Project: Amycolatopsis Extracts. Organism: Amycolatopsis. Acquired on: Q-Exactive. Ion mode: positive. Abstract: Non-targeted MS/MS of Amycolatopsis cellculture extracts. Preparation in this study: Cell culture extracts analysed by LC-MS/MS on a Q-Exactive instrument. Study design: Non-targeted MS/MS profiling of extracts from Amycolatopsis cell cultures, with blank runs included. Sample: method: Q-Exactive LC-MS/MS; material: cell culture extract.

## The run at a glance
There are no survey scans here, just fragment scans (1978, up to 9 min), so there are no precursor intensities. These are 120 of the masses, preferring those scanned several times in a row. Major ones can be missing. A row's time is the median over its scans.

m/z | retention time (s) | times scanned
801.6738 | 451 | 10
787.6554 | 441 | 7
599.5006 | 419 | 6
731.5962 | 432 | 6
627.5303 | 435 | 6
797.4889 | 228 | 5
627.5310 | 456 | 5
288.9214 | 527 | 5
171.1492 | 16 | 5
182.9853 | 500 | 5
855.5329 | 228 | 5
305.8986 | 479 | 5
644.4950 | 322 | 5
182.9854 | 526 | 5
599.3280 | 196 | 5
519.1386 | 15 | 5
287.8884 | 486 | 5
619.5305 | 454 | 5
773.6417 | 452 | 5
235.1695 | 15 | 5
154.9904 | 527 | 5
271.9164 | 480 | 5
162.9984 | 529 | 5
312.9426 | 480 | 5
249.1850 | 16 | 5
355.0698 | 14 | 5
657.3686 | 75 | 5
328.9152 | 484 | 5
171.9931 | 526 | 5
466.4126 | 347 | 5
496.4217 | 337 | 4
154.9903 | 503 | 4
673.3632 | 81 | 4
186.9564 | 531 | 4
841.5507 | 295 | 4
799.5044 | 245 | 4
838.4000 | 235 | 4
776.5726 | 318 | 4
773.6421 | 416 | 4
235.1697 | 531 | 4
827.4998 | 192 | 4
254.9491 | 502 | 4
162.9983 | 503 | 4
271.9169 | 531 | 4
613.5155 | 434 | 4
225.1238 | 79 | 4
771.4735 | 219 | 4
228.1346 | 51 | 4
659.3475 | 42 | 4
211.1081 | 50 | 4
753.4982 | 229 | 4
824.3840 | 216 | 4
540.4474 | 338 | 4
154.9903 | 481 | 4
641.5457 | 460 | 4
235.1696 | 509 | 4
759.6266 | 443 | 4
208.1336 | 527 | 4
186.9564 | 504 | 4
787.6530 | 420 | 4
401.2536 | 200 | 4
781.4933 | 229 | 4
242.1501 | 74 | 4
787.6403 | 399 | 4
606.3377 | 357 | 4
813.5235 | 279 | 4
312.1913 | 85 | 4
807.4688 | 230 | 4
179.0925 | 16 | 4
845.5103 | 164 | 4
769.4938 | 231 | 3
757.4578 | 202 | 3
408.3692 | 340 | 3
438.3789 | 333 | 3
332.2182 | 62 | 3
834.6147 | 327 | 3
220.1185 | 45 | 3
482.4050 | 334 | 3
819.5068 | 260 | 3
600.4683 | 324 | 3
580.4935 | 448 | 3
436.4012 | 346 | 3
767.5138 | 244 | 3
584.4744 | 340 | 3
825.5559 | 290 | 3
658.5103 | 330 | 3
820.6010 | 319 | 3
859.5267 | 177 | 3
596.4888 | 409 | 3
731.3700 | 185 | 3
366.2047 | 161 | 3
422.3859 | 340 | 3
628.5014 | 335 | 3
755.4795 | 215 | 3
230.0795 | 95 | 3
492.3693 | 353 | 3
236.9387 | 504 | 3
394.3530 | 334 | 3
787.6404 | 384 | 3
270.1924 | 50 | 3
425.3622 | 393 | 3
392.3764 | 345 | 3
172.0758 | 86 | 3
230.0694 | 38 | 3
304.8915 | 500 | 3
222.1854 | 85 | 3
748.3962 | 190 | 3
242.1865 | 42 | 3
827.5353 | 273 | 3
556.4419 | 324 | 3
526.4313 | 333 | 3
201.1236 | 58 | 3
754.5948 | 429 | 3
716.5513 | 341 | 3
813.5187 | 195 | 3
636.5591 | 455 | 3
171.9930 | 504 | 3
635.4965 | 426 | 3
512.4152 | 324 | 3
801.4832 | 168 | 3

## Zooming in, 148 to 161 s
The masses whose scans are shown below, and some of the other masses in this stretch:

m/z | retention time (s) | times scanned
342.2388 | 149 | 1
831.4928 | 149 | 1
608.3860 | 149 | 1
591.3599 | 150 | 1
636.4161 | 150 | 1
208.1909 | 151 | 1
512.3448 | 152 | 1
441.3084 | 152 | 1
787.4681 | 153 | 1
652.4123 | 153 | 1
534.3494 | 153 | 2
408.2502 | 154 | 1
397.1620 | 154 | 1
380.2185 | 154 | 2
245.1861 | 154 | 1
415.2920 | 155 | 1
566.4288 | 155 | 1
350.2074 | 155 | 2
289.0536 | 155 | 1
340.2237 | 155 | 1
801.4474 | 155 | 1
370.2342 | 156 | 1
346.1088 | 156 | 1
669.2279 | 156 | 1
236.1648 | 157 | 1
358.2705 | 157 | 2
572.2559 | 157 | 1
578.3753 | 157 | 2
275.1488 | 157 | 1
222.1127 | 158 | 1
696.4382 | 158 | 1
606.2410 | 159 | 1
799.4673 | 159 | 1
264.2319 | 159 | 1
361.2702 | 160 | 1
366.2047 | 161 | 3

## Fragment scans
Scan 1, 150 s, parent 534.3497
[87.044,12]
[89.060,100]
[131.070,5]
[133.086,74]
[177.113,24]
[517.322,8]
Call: Likely formula C23H48O12 ([M+NH4]+, ion C23H52NO12+).
Peaks: m/z 517.322 C23H49O12+; m/z 177.113 C8H17O4+; m/z 133.086 C6H13O3+; m/z 131.070 C6H11O3+; m/z 89.060 C4H9O2+; m/z 87.044 C4H7O2+

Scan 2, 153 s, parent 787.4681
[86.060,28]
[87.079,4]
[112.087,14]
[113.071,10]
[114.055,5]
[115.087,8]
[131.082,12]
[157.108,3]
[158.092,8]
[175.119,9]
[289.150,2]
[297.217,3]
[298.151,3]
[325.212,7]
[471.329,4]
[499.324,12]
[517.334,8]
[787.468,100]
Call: Fragments with one fitting formula: 158.092 C6H12N3O2+, 157.108 C6H13N4O+, 131.082 C5H11N2O2+, 115.087 C5H11N2O+, 114.055 C5H8NO2+, 113.071 C5H9N2O+, 112.087 C5H10N3+, 86.060 C4H8NO+.

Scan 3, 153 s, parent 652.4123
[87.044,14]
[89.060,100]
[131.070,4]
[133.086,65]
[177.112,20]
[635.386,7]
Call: C28H58O15, [M+NH4]+: HO-PEG14-OH or an isomer (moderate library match). OCCOCCOCCOCCOCCOCCOCCOCCOCCOCCOCCOCCOCCOCCO.
Peaks: m/z 635.386 C28H59O15+; m/z 177.112 C8H17O4+; m/z 133.086 C6H13O3+; m/z 131.070 C6H11O3+; m/z 89.060 C4H9O2+; m/z 87.044 C4H7O2+

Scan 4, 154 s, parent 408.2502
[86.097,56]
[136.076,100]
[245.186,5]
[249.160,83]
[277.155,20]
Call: [M+H]+ of C21H33N3O5; a weak lead is Tyr-Leu-Ile, CCC(C)C(NC(=O)C(CC(C)C)NC(=O)C(N)Cc1ccc(O)cc1)C(=O)O or something close to it.
Structure candidates for C21H33N3O5 [M+H]+, most likely first: Tyr-Leu-Leu, CC(C)CC(NC(=O)C(CC(C)C)NC(=O)C(N)Cc1ccc(O)cc1)C(=O)O, p=0.04; Tyr-Leu-Ile, CCC(C)C(NC(=O)C(CC(C)C)NC(=O)C(N)Cc1ccc(O)cc1)C(=O)O, p=0.04; Neurotensin 11-13, CCC(C)C(NC(=O)C(N)Cc1ccc(O)cc1)C(=O)NC(CC(C)C)C(=O)O, p=0.03; Leu-Tyr-Ile, CCC(C)C(NC(=O)C(Cc1ccc(O)cc1)NC(=O)C(N)CC(C)C)C(=O)O, p=0.03; something else, p=0.86
Peaks: m/z 277.155 C15H21N2O3+; m/z 249.160 C14H21N2O2+; m/z 245.186 C12H25N2O3+; m/z 136.076 C8H10NO+; m/z 86.097 C5H12N+

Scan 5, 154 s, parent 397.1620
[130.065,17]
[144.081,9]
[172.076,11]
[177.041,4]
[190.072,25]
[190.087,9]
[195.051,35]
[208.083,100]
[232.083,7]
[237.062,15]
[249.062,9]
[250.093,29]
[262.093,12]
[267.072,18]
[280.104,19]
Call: Fragments with one fitting formula: 144.081 C10H10N+, 130.065 C9H8N+. Commonly read as 130.065 (indole methylene), though other structures fit.

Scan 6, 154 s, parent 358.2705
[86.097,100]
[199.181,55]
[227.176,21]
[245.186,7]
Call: Likely formula C18H35N3O4 ([M+H]+, ion C18H36N3O4+).
Structure candidates for C18H35N3O4 [M+H]+, most likely first: Leu-leu-leu, CC(C)CC(N)C(=O)NC(CC(C)C)C(=O)NC(CC(C)C)C(=O)O, p=0.15; Ile-Ile-Ile, CCC(C)C(N)C(=O)NC(C(=O)NC(C(=O)O)C(C)CC)C(C)CC, p=0.04; something else, p=0.81
Peaks: m/z 245.186 C12H25N2O3+; m/z 227.176 C12H23N2O2+; m/z 199.181 C11H23N2O+; m/z 86.097 C5H12N+

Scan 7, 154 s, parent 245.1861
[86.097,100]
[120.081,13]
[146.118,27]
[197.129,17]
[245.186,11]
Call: Likely formula C12H24N2O3 ([M+H]+, ion C12H25N2O3+).
Structure candidates for C12H24N2O3 [M+H]+, most likely first: Leucylleucine, CC(C)CC(N)C(=O)NC(CC(C)C)C(=O)O, p=0.17; H-Leu-Ile-OH, CCC(C)C(NC(=O)C(N)CC(C)C)C(=O)O, p=0.06; Isoleucylisoleucine, CCC(C)C(N)C(=O)NC(C(=O)O)C(C)CC, p=0.03; something else, p=0.74
Peaks: m/z 245.186 C12H25N2O3+ (precursor); m/z 197.129 C10H17N2O2+; m/z 146.118 C7H16NO2+; m/z 120.081 C8H10N+; m/z 86.097 C5H12N+

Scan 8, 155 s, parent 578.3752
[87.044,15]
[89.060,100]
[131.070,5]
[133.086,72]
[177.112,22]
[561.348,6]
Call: Likely formula C25H52O13 ([M+NH4]+, ion C25H56NO13+). Class: Organooxygen compounds.
Peaks: m/z 561.348 C25H53O13+; m/z 177.112 C8H17O4+; m/z 133.086 C6H13O3+; m/z 131.070 C6H11O3+; m/z 89.060 C4H9O2+; m/z 87.044 C4H7O2+

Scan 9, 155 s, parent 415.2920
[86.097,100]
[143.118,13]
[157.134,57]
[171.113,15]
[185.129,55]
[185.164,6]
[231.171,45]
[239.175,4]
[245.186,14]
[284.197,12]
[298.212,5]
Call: Likely formula C20H38N4O5 ([M+H]+, ion C20H39N4O5+).
Peaks: m/z 298.212 C15H28N3O3+; m/z 284.197 C14H26N3O3+; m/z 245.186 C12H25N2O3+; m/z 239.175 C13H23N2O2+; m/z 231.171 C11H23N2O3+; m/z 185.129 C9H17N2O2+; m/z 171.113 C8H15N2O2+; m/z 157.134 C8H17N2O+; m/z 143.118 C7H15N2O+; m/z 86.097 C5H12N+

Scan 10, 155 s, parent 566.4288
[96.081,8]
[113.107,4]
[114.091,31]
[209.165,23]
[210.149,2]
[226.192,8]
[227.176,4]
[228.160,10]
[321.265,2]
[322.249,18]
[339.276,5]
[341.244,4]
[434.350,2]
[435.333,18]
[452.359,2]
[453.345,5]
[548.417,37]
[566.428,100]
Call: Tentatively O=C1CCCCCNC(=O)CCCCCNC(=O)CCCCCNC(=O)CCCCCNC(=O)CCCCCN1 (C30H55N5O5, [M+H]+).
Structure candidates for C30H55N5O5 [M+H]+, most likely first: O=C1CCCCCNC(=O)CCCCCNC(=O)CCCCCNC(=O)CCCCCNC(=O)CCCCCN1, p=0.58; something else, p=0.42
Peaks: m/z 566.428 C30H56N5O5+ (precursor); m/z 548.417 C30H54N5O4+; m/z 453.345 C24H45N4O4+; m/z 452.359 C24H46N5O3+; m/z 435.333 C24H43N4O3+; m/z 434.350 C24H44N5O2+; m/z 341.244 C18H33N2O4+; m/z 339.276 C18H35N4O2+; m/z 322.249 C18H32N3O2+; m/z 228.160 C12H22NO3+; m/z 227.176 C12H23N2O2+; m/z 226.192 C12H24N3O+; m/z 210.149 C12H20NO2+; m/z 209.165 C12H21N2O+; m/z 114.091 C6H12NO+; m/z 113.107 C6H13N2+; m/z 96.081 C6H10N+

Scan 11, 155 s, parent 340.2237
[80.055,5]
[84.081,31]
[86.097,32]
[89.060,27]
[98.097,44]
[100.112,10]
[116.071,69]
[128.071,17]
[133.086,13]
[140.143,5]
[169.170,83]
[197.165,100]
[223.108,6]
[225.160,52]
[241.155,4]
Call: Likely formula C17H29N3O4 ([M+H]+, ion C17H30N3O4+). Class: Carboxylic acids and derivatives.
Peaks: m/z 241.155 C12H21N2O3+; m/z 225.160 C12H21N2O2+; m/z 223.108 C11H15N2O3+; m/z 197.165 C11H21N2O+; m/z 169.170 C10H21N2+; m/z 140.143 C9H18N+; m/z 128.071 C6H10NO2+; m/z 116.071 C5H10NO2+; m/z 100.112 C6H14N+; m/z 98.097 C6H12N+; m/z 86.097 C5H12N+; m/z 84.081 C5H10N+

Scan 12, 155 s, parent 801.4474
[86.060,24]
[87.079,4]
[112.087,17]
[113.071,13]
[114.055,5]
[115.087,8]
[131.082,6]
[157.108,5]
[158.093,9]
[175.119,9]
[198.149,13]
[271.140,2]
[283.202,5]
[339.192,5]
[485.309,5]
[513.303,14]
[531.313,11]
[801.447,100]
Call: Fragments with one fitting formula: 157.108 C6H13N4O+, 131.082 C5H11N2O2+, 115.087 C5H11N2O+, 114.055 C5H8NO2+, 113.071 C5H9N2O+, 86.060 C4H8NO+.

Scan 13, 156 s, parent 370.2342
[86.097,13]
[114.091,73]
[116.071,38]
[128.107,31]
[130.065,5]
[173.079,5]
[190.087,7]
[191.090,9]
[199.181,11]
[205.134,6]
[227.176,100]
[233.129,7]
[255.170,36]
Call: Likely formula C18H31N3O5 ([M+H]+, ion C18H32N3O5+). Class: Carboxylic acids and derivatives.
Peaks: m/z 255.170 C13H23N2O3+; m/z 227.176 C12H23N2O2+; m/z 205.134 C12H17N2O+; m/z 199.181 C11H23N2O+; m/z 190.087 C11H12NO2+; m/z 130.065 C9H8N+; m/z 128.107 C7H14NO+; m/z 116.071 C5H10NO2+; m/z 114.091 C6H12NO+; m/z 86.097 C5H12N+

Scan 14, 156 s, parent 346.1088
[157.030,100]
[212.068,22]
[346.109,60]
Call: Formula candidates: C18H17FNO5+ 0.79. If right, neutral C18H16FNO5, [M+H]+.

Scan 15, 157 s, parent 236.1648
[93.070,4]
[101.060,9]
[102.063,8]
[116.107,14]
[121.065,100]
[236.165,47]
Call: Likely formula C14H21NO2 ([M+H]+, ion C14H22NO2+).
Peaks: m/z 236.165 C14H22NO2+ (precursor); m/z 121.065 C8H9O+; m/z 116.107 C6H14NO+; m/z 101.060 C5H9O2+; m/z 93.070 C7H9+

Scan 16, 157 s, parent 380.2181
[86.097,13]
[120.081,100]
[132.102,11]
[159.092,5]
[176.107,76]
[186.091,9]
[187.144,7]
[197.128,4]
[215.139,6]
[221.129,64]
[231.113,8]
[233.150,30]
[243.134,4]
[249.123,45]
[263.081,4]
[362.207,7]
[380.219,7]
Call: [M+H]+ of C19H29N3O5; a weak lead is Phe-Leu-Thr, CC(C)CC(NC(=O)C(N)Cc1ccccc1)C(=O)NC(C(=O)O)C(C)O or something close to it.
Peaks: m/z 380.219 C19H30N3O5+ (precursor); m/z 362.207 C19H28N3O4+; m/z 249.123 C13H17N2O3+; m/z 243.134 C11H19N2O4+; m/z 233.150 C10H21N2O4+; m/z 231.113 C13H15N2O2+; m/z 221.129 C12H17N2O2+; m/z 215.139 C10H19N2O3+; m/z 197.128 C10H17N2O2+; m/z 187.144 C9H19N2O2+; m/z 186.091 C12H12NO+; m/z 176.107 C11H14NO+; m/z 159.092 C10H11N2+; m/z 132.102 C6H14NO2+; m/z 120.081 C8H10N+; m/z 86.097 C5H12N+

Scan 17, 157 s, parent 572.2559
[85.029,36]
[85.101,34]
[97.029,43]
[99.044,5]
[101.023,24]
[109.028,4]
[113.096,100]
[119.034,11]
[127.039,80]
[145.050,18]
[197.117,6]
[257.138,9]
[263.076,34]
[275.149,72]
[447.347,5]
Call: Fragments with one fitting formula: 101.023 C4H5O3+, 97.029 C5H5O2+, 85.101 C6H13+, 85.029 C4H5O2+.

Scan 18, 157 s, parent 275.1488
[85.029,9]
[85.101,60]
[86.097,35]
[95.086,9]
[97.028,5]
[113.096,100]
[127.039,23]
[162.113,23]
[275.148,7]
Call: Precursor loses C6H10O5 to 113.096. Fragments with one fitting formula: 95.086 C7H11+, 86.097 C5H12N+, 85.101 C6H13+, 85.029 C4H5O2+. Commonly read as 86.097 (leucine or isoleucine immonium), though other structures fit.

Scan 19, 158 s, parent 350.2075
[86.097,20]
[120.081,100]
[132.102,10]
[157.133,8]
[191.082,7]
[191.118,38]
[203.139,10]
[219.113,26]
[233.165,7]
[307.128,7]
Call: Likely formula C18H27N3O4 ([M+H]+, ion C18H28N3O4+).
Structure candidates for C18H27N3O4 [M+H]+, most likely first: Ala-Phe-Leu, CC(C)CC(NC(=O)C(Cc1ccccc1)NC(=O)C(C)N)C(=O)O, p=0.16; Ala-Phe-Ile, CCC(C)C(NC(=O)C(Cc1ccccc1)NC(=O)C(C)N)C(=O)O, p=0.12; something else, p=0.72
Peaks: m/z 233.165 C14H21N2O+; m/z 219.113 C12H15N2O2+; m/z 203.139 C9H19N2O3+; m/z 191.118 C11H15N2O+; m/z 191.082 C10H11N2O2+; m/z 157.133 C8H17N2O+; m/z 132.102 C6H14NO2+; m/z 120.081 C8H10N+; m/z 86.097 C5H12N+

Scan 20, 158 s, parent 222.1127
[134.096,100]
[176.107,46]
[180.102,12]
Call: Likely formula C12H15NO3 ([M+H]+, ion C12H16NO3+).
Structure candidates for C12H15NO3 [M+H]+, most likely first: 2-acetamido-3-(4-methylphenyl)propanoic acid, CC(=O)NC(Cc1ccc(C)cc1)C(=O)O, p=0.13; something else, p=0.87
Peaks: m/z 180.102 C10H14NO2+; m/z 176.107 C11H14NO+; m/z 134.096 C9H12N+

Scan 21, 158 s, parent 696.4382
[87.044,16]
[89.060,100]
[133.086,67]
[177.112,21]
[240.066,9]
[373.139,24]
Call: Ion formula C30H66NO16+; adduct and structure open. Class: Organooxygen compounds.
Peaks: m/z 373.139 C16H23NO9+•; m/z 240.066 C14H10NO3+; m/z 177.112 C8H17O4+; m/z 133.086 C6H13O3+; m/z 89.060 C4H9O2+; m/z 87.044 C4H7O2+

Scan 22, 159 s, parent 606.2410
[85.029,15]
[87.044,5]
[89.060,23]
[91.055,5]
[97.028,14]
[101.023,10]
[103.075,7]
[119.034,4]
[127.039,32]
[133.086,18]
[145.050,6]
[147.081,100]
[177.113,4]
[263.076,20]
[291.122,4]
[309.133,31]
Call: Formula candidates: C26H40NO15+ 0.65. If right, neutral C26H36O15, [M+NH4]+. Assuming C26H40NO15+: fragments: 309.133 C16H21O6+, 291.122 C16H19O5+, 263.076 C10H15O8+, 177.113 C8H17O4+, 147.081 C10H11O+, 145.050 C6H9O4+, 133.086 C6H13O3+, 127.039 C6H7O3+, 119.034 C4H7O4+, 103.075 C5H11O2+, 101.023 C4H5O3+, 97.028 C5H5O2+, 91.055 C7H7+, 89.060 C4H9O2+, 87.044 C4H7O2+, 85.029 C4H5O2+.

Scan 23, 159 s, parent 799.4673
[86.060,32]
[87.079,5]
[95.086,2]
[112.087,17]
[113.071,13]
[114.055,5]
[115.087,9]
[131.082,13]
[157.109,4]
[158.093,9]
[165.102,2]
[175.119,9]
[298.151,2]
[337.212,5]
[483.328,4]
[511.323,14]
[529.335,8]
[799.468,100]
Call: Fragments with one fitting formula: 131.082 C5H11N2O2+, 115.087 C5H11N2O+, 114.055 C5H8NO2+, 113.071 C5H9N2O+, 95.086 C7H11+, 86.060 C4H8NO+.

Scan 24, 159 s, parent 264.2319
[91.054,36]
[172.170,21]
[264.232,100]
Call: Likely formula C17H30NO ([M]+, ion C17H30NO+). Class: Benzene and substituted derivatives.
Structure candidates for C17H30NO [M]+, most likely first: C[N+](C)(CCCCCCCCO)Cc1ccccc1 (in silico), p=0.14; something else, p=0.86
Peaks: m/z 264.232 C17H30NO+ (precursor); m/z 172.170 C10H22NO+; m/z 91.054 C7H7+

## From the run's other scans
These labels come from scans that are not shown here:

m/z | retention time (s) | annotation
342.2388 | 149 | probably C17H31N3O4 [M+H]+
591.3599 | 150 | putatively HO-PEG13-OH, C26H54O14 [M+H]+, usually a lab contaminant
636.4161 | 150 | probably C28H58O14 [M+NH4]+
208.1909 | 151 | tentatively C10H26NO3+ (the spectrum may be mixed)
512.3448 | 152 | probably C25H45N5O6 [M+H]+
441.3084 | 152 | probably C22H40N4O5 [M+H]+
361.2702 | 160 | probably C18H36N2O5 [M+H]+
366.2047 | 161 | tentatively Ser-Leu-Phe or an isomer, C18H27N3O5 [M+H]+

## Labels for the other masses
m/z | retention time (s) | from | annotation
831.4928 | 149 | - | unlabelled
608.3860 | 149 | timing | probably [M+NH4]+ of the molecule that gives 591.3599 (putatively HO-PEG13-OH), usually a lab contaminant
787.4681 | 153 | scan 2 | unlabelled
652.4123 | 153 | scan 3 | tentatively HO-PEG14-OH or an isomer, C28H58O15 [M+NH4]+, usually a lab contaminant
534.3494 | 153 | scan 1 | probably C23H48O12 [M+NH4]+, in a PEG-type series, so probably a contaminant
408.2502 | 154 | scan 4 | tentatively Tyr-Leu-Ile or an isomer, C21H33N3O5 [M+H]+
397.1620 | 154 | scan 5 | unlabelled
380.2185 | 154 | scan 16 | tentatively Phe-Leu-Thr or an isomer, C19H29N3O5 [M+H]+
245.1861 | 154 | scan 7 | probably C12H24N2O3 [M+H]+
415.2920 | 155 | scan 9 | probably C20H38N4O5 [M+H]+
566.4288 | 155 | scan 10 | tentatively O=C1CCCCCNC(=O)CCCCCNC(=O)CCCCCNC(=O)CCCCCNC(=O)CCCCCN1, C30H55N5O5 [M+H]+, usually a lab contaminant
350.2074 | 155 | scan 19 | probably C18H27N3O4 [M+H]+
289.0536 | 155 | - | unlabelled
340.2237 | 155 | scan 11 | probably C17H29N3O4 [M+H]+
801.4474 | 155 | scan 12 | unlabelled
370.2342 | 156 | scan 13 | probably C18H31N3O5 [M+H]+
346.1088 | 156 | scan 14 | unlabelled
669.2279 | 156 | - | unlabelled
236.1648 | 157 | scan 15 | probably C14H21NO2 [M+H]+
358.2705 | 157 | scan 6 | probably C18H35N3O4 [M+H]+
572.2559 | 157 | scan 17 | unlabelled
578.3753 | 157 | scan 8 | probably C25H52O13 [M+NH4]+, in a PEG-type series, so probably a contaminant
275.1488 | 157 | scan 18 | unlabelled
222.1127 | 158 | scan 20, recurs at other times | probably C12H15NO3 [M+H]+ (perhaps background, or a peak's tail)
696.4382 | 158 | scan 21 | C30H66NO16+, in a PEG-type series, so probably a contaminant
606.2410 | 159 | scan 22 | unlabelled
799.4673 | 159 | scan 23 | unlabelled
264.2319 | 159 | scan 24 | probably C17H30NO [M]+

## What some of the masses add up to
- At 150 s, 2 masses probably come from one molecule, putatively HO-PEG13-OH (C26H54O14), usually a lab contaminant: 591.3599 [M+H]+ and 608.3860 [M+NH4]+.